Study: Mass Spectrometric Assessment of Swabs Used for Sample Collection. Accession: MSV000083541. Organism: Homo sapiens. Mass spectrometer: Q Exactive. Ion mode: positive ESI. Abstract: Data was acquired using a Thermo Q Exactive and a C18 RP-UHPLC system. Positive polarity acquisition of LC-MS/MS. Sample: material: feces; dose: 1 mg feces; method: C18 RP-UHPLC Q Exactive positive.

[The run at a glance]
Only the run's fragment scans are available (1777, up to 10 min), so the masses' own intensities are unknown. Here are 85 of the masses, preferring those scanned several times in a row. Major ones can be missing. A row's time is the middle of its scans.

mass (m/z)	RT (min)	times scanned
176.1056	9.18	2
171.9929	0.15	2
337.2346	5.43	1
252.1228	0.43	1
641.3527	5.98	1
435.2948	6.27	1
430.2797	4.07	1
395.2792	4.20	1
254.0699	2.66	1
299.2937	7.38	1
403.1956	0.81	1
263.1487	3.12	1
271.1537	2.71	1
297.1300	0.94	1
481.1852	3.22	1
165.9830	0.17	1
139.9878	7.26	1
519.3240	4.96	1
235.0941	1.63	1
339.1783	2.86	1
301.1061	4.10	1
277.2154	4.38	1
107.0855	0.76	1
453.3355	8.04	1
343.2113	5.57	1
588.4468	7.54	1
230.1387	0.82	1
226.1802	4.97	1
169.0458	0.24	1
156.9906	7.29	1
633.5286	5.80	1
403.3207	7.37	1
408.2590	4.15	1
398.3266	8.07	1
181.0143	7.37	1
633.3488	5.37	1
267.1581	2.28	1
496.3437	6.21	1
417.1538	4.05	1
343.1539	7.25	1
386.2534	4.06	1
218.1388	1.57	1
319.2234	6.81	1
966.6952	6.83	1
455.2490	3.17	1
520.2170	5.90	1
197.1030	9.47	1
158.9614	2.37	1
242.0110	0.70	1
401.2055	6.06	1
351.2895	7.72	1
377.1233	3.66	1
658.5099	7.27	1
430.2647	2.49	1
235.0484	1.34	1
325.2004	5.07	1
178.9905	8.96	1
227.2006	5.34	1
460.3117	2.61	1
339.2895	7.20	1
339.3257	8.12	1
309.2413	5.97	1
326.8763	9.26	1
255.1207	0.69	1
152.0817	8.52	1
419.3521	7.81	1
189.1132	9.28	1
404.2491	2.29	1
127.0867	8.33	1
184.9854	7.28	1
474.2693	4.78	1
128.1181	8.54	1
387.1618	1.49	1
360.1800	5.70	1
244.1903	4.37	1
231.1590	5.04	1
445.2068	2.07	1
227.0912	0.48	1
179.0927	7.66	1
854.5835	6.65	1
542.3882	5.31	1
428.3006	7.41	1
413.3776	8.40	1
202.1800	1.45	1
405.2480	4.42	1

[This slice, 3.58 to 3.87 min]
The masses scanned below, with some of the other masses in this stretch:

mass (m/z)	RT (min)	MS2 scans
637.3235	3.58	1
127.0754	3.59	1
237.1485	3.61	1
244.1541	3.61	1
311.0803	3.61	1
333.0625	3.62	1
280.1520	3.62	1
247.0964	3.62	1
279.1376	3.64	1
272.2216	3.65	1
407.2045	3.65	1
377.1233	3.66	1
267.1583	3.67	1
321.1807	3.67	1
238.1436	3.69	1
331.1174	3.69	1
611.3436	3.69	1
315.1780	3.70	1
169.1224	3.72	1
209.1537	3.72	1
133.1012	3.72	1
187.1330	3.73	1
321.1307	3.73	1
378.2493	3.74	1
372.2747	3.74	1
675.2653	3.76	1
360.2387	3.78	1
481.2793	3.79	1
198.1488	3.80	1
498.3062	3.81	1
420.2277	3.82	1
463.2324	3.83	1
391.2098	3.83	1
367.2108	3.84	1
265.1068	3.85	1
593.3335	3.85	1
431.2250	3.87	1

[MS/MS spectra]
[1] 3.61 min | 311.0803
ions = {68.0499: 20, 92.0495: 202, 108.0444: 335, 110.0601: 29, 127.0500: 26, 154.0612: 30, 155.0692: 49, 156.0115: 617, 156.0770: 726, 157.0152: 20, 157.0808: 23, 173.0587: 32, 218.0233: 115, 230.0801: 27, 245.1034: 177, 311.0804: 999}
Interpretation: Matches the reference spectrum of Sulfadimethoxine. Formula C12H14N4O4S, ion [M+H]+, structure c1cc(S(=O)(=O)Nc2cc(OC)nc(OC)n2)ccc1N. Could also be Sulfadoxine (COc1ncnc(NS(=O)(=O)c2ccc(N)cc2)c1OC).
Annotated peaks:
m/z 311.0804 C12H15N4O4S+ precursor
m/z 245.1034 C12H13N4O2+
m/z 218.0233 C6H8N3O4S+
m/z 156.0770 C6H10N3O2+
m/z 156.0115 C6H6NO2S+
m/z 154.0612 C6H8N3O2+
m/z 127.0500 C5H7N2O2+
m/z 110.0601 C6H8NO+
m/z 108.0444 C6H6NO+
m/z 92.0495 C6H6N+

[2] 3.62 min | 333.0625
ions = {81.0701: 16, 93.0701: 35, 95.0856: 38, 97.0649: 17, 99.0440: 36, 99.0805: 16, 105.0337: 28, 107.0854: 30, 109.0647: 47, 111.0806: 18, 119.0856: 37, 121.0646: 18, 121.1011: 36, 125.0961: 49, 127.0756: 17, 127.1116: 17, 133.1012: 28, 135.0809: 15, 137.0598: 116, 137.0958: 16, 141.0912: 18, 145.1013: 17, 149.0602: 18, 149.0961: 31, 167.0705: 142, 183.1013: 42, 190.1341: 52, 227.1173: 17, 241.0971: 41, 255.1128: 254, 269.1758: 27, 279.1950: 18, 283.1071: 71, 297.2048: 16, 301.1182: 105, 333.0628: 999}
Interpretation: Comes out with scan 1, and the two masses fit one molecule, C12H14N4O4S, as [M+H]+ there and [M+Na]+ here. So this ion is probably C12H14N4NaO4S+.
Annotated peaks:
m/z 333.0628 C12H14N4NaO4S+ precursor
m/z 167.0705 C9H11O3+
m/z 149.0961 C10H13O+
m/z 149.0602 C9H9O2+
m/z 141.0912 C8H13O2+
m/z 137.0958 C9H13O+
m/z 137.0598 C8H9O2+
m/z 135.0809 C9H11O+
m/z 133.1012 C10H13+
m/z 127.0756 C7H11O2+
m/z 125.0961 C8H13O+
m/z 121.1011 C9H13+
m/z 121.0646 C8H9O+
m/z 119.0856 C9H11+
m/z 111.0806 C7H11O+
m/z 109.0647 C7H9O+
m/z 107.0854 C8H11+
m/z 105.0337 C7H5O+
m/z 99.0805 C6H11O+
m/z 99.0440 C5H7O2+
m/z 97.0649 C6H9O+
m/z 95.0856 C7H11+
m/z 93.0701 C7H9+
m/z 81.0701 C6H9+

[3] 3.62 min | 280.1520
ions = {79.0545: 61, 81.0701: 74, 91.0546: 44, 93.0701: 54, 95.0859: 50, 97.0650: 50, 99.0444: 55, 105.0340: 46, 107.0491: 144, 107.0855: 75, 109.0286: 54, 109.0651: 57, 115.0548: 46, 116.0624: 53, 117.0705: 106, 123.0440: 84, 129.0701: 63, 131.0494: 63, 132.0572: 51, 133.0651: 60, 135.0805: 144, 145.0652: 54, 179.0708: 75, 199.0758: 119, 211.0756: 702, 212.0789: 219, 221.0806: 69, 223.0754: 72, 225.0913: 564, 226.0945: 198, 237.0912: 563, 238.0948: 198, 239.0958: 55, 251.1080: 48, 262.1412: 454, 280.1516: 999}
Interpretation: Ion formula C13H23NNaO4+; adduct and structure open. This ion alone may not settle the call.

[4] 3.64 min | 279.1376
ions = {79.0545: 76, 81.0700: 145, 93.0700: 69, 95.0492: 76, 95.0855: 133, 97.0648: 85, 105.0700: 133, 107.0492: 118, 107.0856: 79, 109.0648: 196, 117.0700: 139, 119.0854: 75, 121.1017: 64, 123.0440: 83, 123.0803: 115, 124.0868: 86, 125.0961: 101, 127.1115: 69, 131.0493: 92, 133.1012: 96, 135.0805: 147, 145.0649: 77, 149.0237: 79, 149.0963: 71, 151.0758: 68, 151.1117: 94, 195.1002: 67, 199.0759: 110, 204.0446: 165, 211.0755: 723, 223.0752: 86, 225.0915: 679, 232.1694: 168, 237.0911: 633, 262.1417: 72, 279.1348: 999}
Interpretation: Tentative formulas, best first: C19H19O2+ 0.71. Assuming C19H19O2+: fragment formulas: 237.0911 C16H13O2+, 225.0915 C15H13O2+, 223.0752 C15H11O2+, 211.0755 C14H11O2+, 199.0759 C13H11O2+, 151.0758 C9H11O2+, 149.0963 C10H13O+, 145.0649 C10H9O+, 135.0805 C9H11O+, 133.1012 C10H13+, 131.0493 C9H7O+, 125.0961 C8H13O+, 123.0803 C8H11O+, 123.0440 C7H7O2+, 121.1017 C9H13+, 119.0854 C9H11+, 117.0700 C9H9+, 109.0648 C7H9O+, 107.0856 C8H11+, 107.0492 C7H7O+, 105.0700 C8H9+, 97.0648 C6H9O+, 95.0855 C7H11+, 95.0492 C6H7O+, 93.0700 C7H9+, 81.0700 C6H9+, 79.0545 C6H7+. Mass differences fit C3H6 to 237.0911, C4H8 to 223.0752, C5H8 to 211.0755.

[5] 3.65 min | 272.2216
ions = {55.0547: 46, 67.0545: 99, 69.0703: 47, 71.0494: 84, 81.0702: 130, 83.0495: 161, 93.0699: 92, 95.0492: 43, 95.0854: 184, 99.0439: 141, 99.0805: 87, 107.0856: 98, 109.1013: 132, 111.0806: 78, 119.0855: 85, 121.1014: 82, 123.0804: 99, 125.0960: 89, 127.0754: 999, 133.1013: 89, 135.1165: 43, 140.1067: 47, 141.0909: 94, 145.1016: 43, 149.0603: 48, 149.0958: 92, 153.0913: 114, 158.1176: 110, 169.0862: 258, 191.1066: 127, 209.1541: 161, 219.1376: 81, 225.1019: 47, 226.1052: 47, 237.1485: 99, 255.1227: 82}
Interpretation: Likely formula C15H26O3 ([M+NH4]+, ion C15H30NO3+). (p = 0.79).
Annotated peaks:
m/z 209.1541 C13H21O2+
m/z 158.1176 C8H16NO2+
m/z 149.0958 C10H13O+
m/z 145.1016 C11H13+
m/z 141.0909 C8H13O2+
m/z 135.1165 C10H15+
m/z 133.1013 C10H13+
m/z 127.0754 C7H11O2+
m/z 125.0960 C8H13O+
m/z 123.0804 C8H11O+
m/z 121.1014 C9H13+
m/z 119.0855 C9H11+
m/z 111.0806 C7H11O+
m/z 109.1013 C8H13+
m/z 107.0856 C8H11+
m/z 99.0805 C6H11O+
m/z 99.0439 C5H7O2+
m/z 95.0854 C7H11+
m/z 95.0492 C6H7O+
m/z 93.0699 C7H9+
m/z 83.0495 C5H7O+
m/z 81.0702 C6H9+
m/z 71.0494 C4H7O+
m/z 69.0703 C5H9+
m/z 67.0545 C5H7+
m/z 55.0547 C4H7+

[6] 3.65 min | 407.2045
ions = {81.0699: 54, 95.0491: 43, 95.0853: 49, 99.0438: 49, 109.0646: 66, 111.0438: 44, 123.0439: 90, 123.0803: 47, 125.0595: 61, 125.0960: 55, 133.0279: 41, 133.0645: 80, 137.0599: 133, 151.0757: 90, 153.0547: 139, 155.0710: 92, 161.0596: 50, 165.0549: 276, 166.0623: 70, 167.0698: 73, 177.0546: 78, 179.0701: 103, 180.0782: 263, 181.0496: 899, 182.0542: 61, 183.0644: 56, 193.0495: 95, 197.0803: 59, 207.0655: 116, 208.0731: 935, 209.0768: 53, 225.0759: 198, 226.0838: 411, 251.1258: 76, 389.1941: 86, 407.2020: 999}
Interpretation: Likely formula C20H32O7 ([M+Na]+, ion C20H32NaO7+). (p = 0.79).
Annotated peaks:
m/z 407.2020 C20H32NaO7+ precursor
m/z 389.1941 C20H30NaO6+
m/z 251.1258 C12H20NaO4+
m/z 226.0838 C11H14O5+•
m/z 225.0759 C11H13O5+
m/z 208.0731 C11H12O4+•
m/z 207.0655 C11H11O4+
m/z 197.0803 C10H13O4+
m/z 193.0495 C10H9O4+
m/z 183.0644 C9H11O4+
m/z 181.0496 C9H9O4+
m/z 180.0782 C10H12O3+•
m/z 179.0701 C10H11O3+
m/z 177.0546 C10H9O3+
m/z 167.0698 C9H11O3+
m/z 165.0549 C9H9O3+
m/z 161.0596 C10H9O2+
m/z 155.0710 C8H11O3+
m/z 153.0547 C8H9O3+
m/z 151.0757 C9H11O2+
m/z 137.0599 C8H9O2+
m/z 133.0645 C9H9O+
m/z 133.0279 C8H5O2+
m/z 125.0960 C8H13O+
m/z 125.0595 C7H9O2+
m/z 123.0803 C8H11O+
m/z 123.0439 C7H7O2+
m/z 111.0438 C6H7O2+
m/z 109.0646 C7H9O+
m/z 99.0438 C5H7O2+
m/z 95.0853 C7H11+
m/z 95.0491 C6H7O+
m/z 81.0699 C6H9+

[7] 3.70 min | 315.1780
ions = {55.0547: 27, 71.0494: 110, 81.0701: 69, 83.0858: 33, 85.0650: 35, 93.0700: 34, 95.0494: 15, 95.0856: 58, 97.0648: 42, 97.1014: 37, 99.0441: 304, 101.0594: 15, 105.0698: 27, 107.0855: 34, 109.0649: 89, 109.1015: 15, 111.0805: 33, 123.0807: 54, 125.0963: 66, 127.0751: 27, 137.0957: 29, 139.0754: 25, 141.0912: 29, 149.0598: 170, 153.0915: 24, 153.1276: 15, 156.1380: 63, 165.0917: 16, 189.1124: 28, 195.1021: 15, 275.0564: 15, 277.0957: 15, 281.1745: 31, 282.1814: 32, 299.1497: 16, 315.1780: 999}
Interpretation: Low-mass fragments fit 125.0963 C8H13O+, 123.0807 C8H11O+, 107.0855 C8H11+, 105.0698 C8H9+, 97.1014 C7H13+, 95.0856 C7H11+, 93.0700 C7H9+, 85.0650 C5H9O+, 83.0858 C6H11+, 81.0701 C6H9+, 71.0494 C4H7O+, 55.0547 C4H7+.

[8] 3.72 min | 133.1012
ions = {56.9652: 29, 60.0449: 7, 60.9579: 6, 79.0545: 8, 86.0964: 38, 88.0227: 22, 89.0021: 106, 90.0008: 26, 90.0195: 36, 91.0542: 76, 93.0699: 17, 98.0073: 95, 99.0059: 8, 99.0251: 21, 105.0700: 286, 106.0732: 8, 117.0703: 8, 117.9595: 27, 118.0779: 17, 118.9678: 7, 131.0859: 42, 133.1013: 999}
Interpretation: Mass differences fit C2H4 to 105.0700, C3H6 to 91.0542. Low-mass fragments fit 131.0859 C10H11+, 105.0700 C8H9+, 93.0699 C7H9+, 91.0542 C7H7+.

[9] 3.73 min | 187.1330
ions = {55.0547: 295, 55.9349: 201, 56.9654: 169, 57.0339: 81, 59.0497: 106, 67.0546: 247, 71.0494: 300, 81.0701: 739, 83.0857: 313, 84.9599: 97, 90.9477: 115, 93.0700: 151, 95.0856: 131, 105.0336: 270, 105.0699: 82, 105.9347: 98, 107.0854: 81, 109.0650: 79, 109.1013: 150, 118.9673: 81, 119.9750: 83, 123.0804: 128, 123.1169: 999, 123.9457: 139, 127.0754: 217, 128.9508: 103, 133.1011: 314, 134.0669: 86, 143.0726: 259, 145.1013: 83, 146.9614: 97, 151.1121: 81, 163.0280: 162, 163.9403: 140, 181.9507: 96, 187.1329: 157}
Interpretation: Likely formula C10H18O3 ([M+H]+, ion C10H19O3+). (p = 0.76).
Candidates for C10H18O3 [M+H]+, with the chance of each:
Epomediol, CC1(C)OC2(C)C(O)CC1CC2O, p=0.08
Cyclobutyrol, CCC(C(=O)O)C1(O)CCCCC1, p=0.03
none of these, p=0.89
Annotated peaks:
m/z 187.1329 C10H19O3+ precursor
m/z 151.1121 C10H15O+
m/z 133.1011 C10H13+
m/z 127.0754 C7H11O2+
m/z 123.1169 C9H15+
m/z 123.0804 C8H11O+
m/z 109.1013 C8H13+
m/z 109.0650 C7H9O+
m/z 107.0854 C8H11+
m/z 105.0699 C8H9+
m/z 95.0856 C7H11+
m/z 93.0700 C7H9+
m/z 83.0857 C6H11+
m/z 81.0701 C6H9+
m/z 71.0494 C4H7O+
m/z 67.0546 C5H7+
m/z 59.0497 C3H7O+
m/z 57.0339 C3H5O+
m/z 55.0547 C4H7+

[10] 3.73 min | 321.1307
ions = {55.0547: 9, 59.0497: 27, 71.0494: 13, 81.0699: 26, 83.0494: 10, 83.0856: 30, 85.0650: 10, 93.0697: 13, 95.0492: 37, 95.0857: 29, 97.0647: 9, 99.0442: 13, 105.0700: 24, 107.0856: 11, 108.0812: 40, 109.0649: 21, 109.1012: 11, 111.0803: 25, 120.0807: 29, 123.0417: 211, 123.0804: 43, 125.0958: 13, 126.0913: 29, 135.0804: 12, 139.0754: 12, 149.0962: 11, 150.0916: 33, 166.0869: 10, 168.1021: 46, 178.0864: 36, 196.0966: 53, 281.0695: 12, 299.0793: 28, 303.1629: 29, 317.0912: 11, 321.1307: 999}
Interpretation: Low-mass fragments fit 150.0916 C9H12NO+, 120.0807 C8H10N+, 109.1012 C8H13+, 109.0649 C7H9O+, 108.0812 C7H10N+, 107.0856 C8H11+, 105.0700 C8H9+, 99.0442 C5H7O2+, 95.0857 C7H11+, 93.0697 C7H9+, 83.0856 C6H11+, 81.0699 C6H9+, 71.0494 C4H7O+, 59.0497 C3H7O+.

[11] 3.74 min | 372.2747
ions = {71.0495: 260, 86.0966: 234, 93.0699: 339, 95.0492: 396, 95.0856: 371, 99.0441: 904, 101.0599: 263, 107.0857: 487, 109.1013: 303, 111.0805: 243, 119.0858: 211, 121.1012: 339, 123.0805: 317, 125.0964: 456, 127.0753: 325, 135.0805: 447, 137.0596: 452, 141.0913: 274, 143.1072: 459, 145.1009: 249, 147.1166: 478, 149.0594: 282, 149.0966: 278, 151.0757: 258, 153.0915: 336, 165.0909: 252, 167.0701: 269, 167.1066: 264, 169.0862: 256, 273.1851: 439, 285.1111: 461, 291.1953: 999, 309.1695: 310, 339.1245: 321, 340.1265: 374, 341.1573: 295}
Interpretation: Best ion formula, uncertain: C20H38NO5+. A better scan would help confirm this. (p = 0.81).
Annotated peaks:
m/z 291.1953 C18H27O3+
m/z 273.1851 C18H25O2+
m/z 169.0862 C9H13O3+
m/z 167.1066 C10H15O2+
m/z 167.0701 C9H11O3+
m/z 165.0909 C10H13O2+
m/z 153.0915 C9H13O2+
m/z 151.0757 C9H11O2+
m/z 149.0966 C10H13O+
m/z 149.0594 C9H9O2+
m/z 147.1166 C11H15+
m/z 145.1009 C11H13+
m/z 143.1072 C8H15O2+
m/z 141.0913 C8H13O2+
m/z 137.0596 C8H9O2+
m/z 135.0805 C9H11O+
m/z 127.0753 C7H11O2+
m/z 125.0964 C8H13O+
m/z 123.0805 C8H11O+
m/z 121.1012 C9H13+
m/z 119.0858 C9H11+
m/z 111.0805 C7H11O+
m/z 109.1013 C8H13+
m/z 107.0857 C8H11+
m/z 101.0599 C5H9O2+
m/z 99.0441 C5H7O2+
m/z 95.0856 C7H11+
m/z 95.0492 C6H7O+
m/z 93.0699 C7H9+
m/z 71.0495 C4H7O+

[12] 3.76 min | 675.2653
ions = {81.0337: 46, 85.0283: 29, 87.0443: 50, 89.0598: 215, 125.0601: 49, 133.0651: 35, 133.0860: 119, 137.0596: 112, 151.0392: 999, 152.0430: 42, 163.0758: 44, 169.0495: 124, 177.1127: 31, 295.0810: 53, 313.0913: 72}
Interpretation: [M+H]+ of C34H42O14; a weak lead is COc1cc(CC(CO)C(CO)Cc2ccc(OC3OC(COC(=O)c4ccc(O)c(OC)c4)C(O)C(O)C3O)c(OC)c2)ccc1O or something close to it. (p = 0.52). Likely class: Lignan glycosides.
Candidates for C34H42O14 [M+H]+, with the chance of each:
COc1cc(CC(CO)C(CO)Cc2ccc(OC3OC(COC(=O)c4ccc(O)c(OC)c4)C(O)C(O)C3O)c(OC)c2)ccc1O, p=0.41
none of these, p=0.59
Annotated peaks:
m/z 313.0913 C14H17O8+
m/z 295.0810 C14H15O7+
m/z 169.0495 C8H9O4+
m/z 163.0758 C10H11O2+
m/z 151.0392 C8H7O3+
m/z 137.0596 C8H9O2+
m/z 133.0860 C6H13O3+
m/z 125.0601 C7H9O2+
m/z 89.0598 C4H9O2+
m/z 87.0443 C4H7O2+
m/z 81.0337 C5H5O+

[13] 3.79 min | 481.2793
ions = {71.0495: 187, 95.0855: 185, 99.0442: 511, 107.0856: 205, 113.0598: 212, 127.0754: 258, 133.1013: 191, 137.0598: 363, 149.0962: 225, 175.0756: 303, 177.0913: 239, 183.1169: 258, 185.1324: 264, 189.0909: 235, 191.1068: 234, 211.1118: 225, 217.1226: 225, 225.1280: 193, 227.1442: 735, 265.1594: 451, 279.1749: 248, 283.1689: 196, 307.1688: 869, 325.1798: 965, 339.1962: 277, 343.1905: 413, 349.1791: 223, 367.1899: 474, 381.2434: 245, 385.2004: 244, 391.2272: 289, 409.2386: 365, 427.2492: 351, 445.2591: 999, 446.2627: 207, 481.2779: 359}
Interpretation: Mass differences fit 2 H2O to 445.2591, 3 H2O to 427.2492. Low-mass fragments fit 133.1013 C10H13+, 107.0856 C8H11+, 95.0855 C7H11+, 71.0495 C4H7O+.

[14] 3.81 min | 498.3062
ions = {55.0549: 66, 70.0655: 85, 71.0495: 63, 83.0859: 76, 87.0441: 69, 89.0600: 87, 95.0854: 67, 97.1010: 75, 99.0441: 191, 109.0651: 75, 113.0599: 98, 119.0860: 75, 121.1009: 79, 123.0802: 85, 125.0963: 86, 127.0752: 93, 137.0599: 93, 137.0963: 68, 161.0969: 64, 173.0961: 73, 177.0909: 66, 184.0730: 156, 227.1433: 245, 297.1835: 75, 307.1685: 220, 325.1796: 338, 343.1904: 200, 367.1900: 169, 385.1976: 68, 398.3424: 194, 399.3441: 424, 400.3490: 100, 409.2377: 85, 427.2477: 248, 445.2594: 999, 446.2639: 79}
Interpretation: Best ion formula, uncertain: C26H44NO8+. (p = 0.81).
Annotated peaks:
m/z 445.2594 C26H37O6+
m/z 427.2477 C26H35O5+
m/z 409.2377 C26H33O4+
m/z 367.1900 C23H27O4+
m/z 227.1433 C16H19O+
m/z 177.0909 C11H13O2+
m/z 173.0961 C12H13O+
m/z 161.0969 C11H13O+
m/z 137.0963 C9H13O+
m/z 137.0599 C8H9O2+
m/z 127.0752 C7H11O2+
m/z 125.0963 C8H13O+
m/z 123.0802 C8H11O+
m/z 121.1009 C9H13+
m/z 119.0860 C9H11+
m/z 113.0599 C6H9O2+
m/z 109.0651 C7H9O+
m/z 99.0441 C5H7O2+
m/z 97.1010 C7H13+
m/z 95.0854 C7H11+
m/z 89.0600 C4H9O2+
m/z 87.0441 C4H7O2+
m/z 83.0859 C6H11+
m/z 71.0495 C4H7O+
m/z 55.0549 C4H7+

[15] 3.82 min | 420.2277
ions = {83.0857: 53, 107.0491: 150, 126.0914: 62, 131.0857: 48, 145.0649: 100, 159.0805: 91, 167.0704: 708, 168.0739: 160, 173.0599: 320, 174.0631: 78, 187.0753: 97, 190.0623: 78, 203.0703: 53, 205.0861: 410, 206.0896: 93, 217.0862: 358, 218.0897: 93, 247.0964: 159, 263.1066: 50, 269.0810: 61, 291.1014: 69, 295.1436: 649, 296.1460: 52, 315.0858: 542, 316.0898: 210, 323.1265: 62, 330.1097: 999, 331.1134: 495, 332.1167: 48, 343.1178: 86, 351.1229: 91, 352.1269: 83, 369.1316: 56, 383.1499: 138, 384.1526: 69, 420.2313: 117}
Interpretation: Best ion formula, uncertain: C25H30N3O3+. A better scan would help confirm this. (p = 0.68).
Annotated peaks:
m/z 420.2313 C25H30N3O3+ precursor
m/z 295.1436 C18H19N2O2+
m/z 291.1014 C19H15O3+
m/z 263.1066 C18H15O2+
m/z 247.0964 C12H13N3O3+•
m/z 217.0862 C13H13O3+
m/z 205.0861 C12H13O3+
m/z 203.0703 C12H11O3+
m/z 187.0753 C12H11O2+
m/z 173.0599 C11H9O2+
m/z 167.0704 C9H11O3+
m/z 159.0805 C11H11O+
m/z 145.0649 C10H9O+
m/z 131.0857 C10H11+
m/z 126.0914 C7H12NO+
m/z 107.0491 C7H7O+
m/z 83.0857 C6H11+

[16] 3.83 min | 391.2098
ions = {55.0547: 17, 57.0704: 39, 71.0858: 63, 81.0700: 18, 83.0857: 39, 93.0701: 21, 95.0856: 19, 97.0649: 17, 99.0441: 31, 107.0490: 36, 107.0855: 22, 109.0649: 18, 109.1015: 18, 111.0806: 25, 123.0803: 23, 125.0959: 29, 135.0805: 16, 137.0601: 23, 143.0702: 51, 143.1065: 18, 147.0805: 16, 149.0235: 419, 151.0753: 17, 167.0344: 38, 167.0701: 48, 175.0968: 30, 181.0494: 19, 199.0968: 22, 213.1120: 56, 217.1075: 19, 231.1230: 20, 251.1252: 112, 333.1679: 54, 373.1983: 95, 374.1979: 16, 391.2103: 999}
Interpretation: Likely formula C20H32O6 ([M+Na]+, ion C20H32NaO6+). (p = 0.78).
Annotated peaks:
m/z 391.2103 C20H32NaO6+ precursor
m/z 373.1983 C20H30NaO5+
m/z 251.1252 C12H20NaO4+
m/z 231.1230 C11H19O5+
m/z 217.1075 C10H17O5+
m/z 213.1120 C11H17O4+
m/z 199.0968 C10H15O4+
m/z 181.0494 C9H9O4+
m/z 175.0968 C8H15O4+
m/z 167.0701 C9H11O3+
m/z 167.0344 C8H7O4+
m/z 151.0753 C9H11O2+
m/z 149.0235 C8H5O3+
m/z 143.1065 C8H15O2+
m/z 143.0702 C7H11O3+
m/z 137.0601 C8H9O2+
m/z 125.0959 C8H13O+
m/z 123.0803 C8H11O+
m/z 111.0806 C7H11O+
m/z 109.1015 C8H13+
m/z 109.0649 C7H9O+
m/z 107.0855 C8H11+
m/z 107.0490 C7H7O+
m/z 99.0441 C5H7O2+
m/z 95.0856 C7H11+
m/z 93.0701 C7H9+
m/z 83.0857 C6H11+
m/z 81.0700 C6H9+
m/z 71.0858 C5H11+
m/z 57.0704 C4H9+

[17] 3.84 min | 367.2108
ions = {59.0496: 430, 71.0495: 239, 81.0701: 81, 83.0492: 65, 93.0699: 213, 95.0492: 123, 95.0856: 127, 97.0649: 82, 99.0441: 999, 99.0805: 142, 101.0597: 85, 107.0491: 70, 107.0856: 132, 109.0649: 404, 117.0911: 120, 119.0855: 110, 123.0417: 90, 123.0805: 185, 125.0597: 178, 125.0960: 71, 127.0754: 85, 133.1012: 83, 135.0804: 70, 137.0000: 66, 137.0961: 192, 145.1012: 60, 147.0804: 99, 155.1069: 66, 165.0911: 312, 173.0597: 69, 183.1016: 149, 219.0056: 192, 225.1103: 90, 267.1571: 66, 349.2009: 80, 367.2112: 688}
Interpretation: Tentative formulas, best first: C20H31O6+ 0.87. Assuming C20H31O6+: assigned product ions: 349.2009 C20H29O5+, 183.1016 C10H15O3+, 173.0597 C11H9O2+, 165.0911 C10H13O2+, 155.1069 C9H15O2+, 147.0804 C10H11O+, 145.1012 C11H13+, 137.0961 C9H13O+, 135.0804 C9H11O+, 133.1012 C10H13+, 127.0754 C7H11O2+, 125.0960 C8H13O+, 125.0597 C7H9O2+, 123.0805 C8H11O+, 119.0855 C9H11+, 117.0911 C6H13O2+, 109.0649 C7H9O+, 107.0856 C8H11+, 107.0491 C7H7O+, 101.0597 C5H9O2+, 99.0805 C6H11O+, 99.0441 C5H7O2+, 97.0649 C6H9O+, 95.0856 C7H11+, 95.0492 C6H7O+, 93.0699 C7H9+, 83.0492 C5H7O+, 81.0701 C6H9+, 71.0495 C4H7O+, 59.0496 C3H7O+.

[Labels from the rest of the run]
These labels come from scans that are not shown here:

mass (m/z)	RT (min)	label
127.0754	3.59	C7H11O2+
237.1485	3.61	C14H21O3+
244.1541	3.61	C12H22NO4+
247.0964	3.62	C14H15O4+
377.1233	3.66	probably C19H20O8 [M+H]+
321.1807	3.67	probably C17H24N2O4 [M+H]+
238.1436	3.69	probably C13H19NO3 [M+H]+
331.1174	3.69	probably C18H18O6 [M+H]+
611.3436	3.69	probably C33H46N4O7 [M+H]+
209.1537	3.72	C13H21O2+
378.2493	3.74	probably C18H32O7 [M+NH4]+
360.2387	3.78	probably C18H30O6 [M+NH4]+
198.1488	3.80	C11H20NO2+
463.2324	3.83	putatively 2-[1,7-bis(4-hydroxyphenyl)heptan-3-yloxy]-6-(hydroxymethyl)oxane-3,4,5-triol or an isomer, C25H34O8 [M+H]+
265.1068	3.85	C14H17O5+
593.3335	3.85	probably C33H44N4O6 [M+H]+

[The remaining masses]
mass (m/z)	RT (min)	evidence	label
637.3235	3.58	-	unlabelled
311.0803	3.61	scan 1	putatively Sulfadimethoxine or an isomer, C12H14N4O4S [M+H]+, often an added standard
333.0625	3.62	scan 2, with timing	probably [M+Na]+ of the molecule that gives 311.0803 (putatively Sulfadimethoxine or an isomer), often an added standard
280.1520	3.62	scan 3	probably C13H23NNaO4+
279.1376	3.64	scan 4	unlabelled
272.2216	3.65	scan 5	probably C15H26O3 [M+NH4]+
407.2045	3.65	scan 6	probably C20H32O7 [M+Na]+
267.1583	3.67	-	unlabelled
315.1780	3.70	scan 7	unlabelled
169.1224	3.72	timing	probably [M+H-H2O]+ of the molecule that gives 187.1330 (C10H18O3)
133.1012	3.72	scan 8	unlabelled
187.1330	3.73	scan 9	probably C10H18O3 [M+H]+
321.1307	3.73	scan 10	unlabelled
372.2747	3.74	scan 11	tentatively C20H38NO5+
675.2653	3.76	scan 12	tentatively COc1cc(CC(CO)C(CO)Cc2ccc(OC3OC(COC(=O)c4ccc(O)c(OC)c4)C(O)C(O)C3O)c(OC)c2)ccc1O or an isomer, C34H42O14 [M+H]+
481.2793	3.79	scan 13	unlabelled
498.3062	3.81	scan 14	tentatively C26H44NO8+
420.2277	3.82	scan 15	tentatively C25H30N3O3+
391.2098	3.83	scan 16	probably C20H32O6 [M+Na]+
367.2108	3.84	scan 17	unlabelled
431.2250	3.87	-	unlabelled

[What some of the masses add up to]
- At 3.61 min, 2 masses probably come from one molecule, putatively Sulfadimethoxine or an isomer (C12H14N4O4S), often an added standard: 311.0803 [M+H]+ and 333.0625 [M+Na]+.
- At 3.73 min, 2 masses probably come from one molecule, C10H18O3: 187.1330 [M+H]+ and 169.1224 [M+H-H2O]+.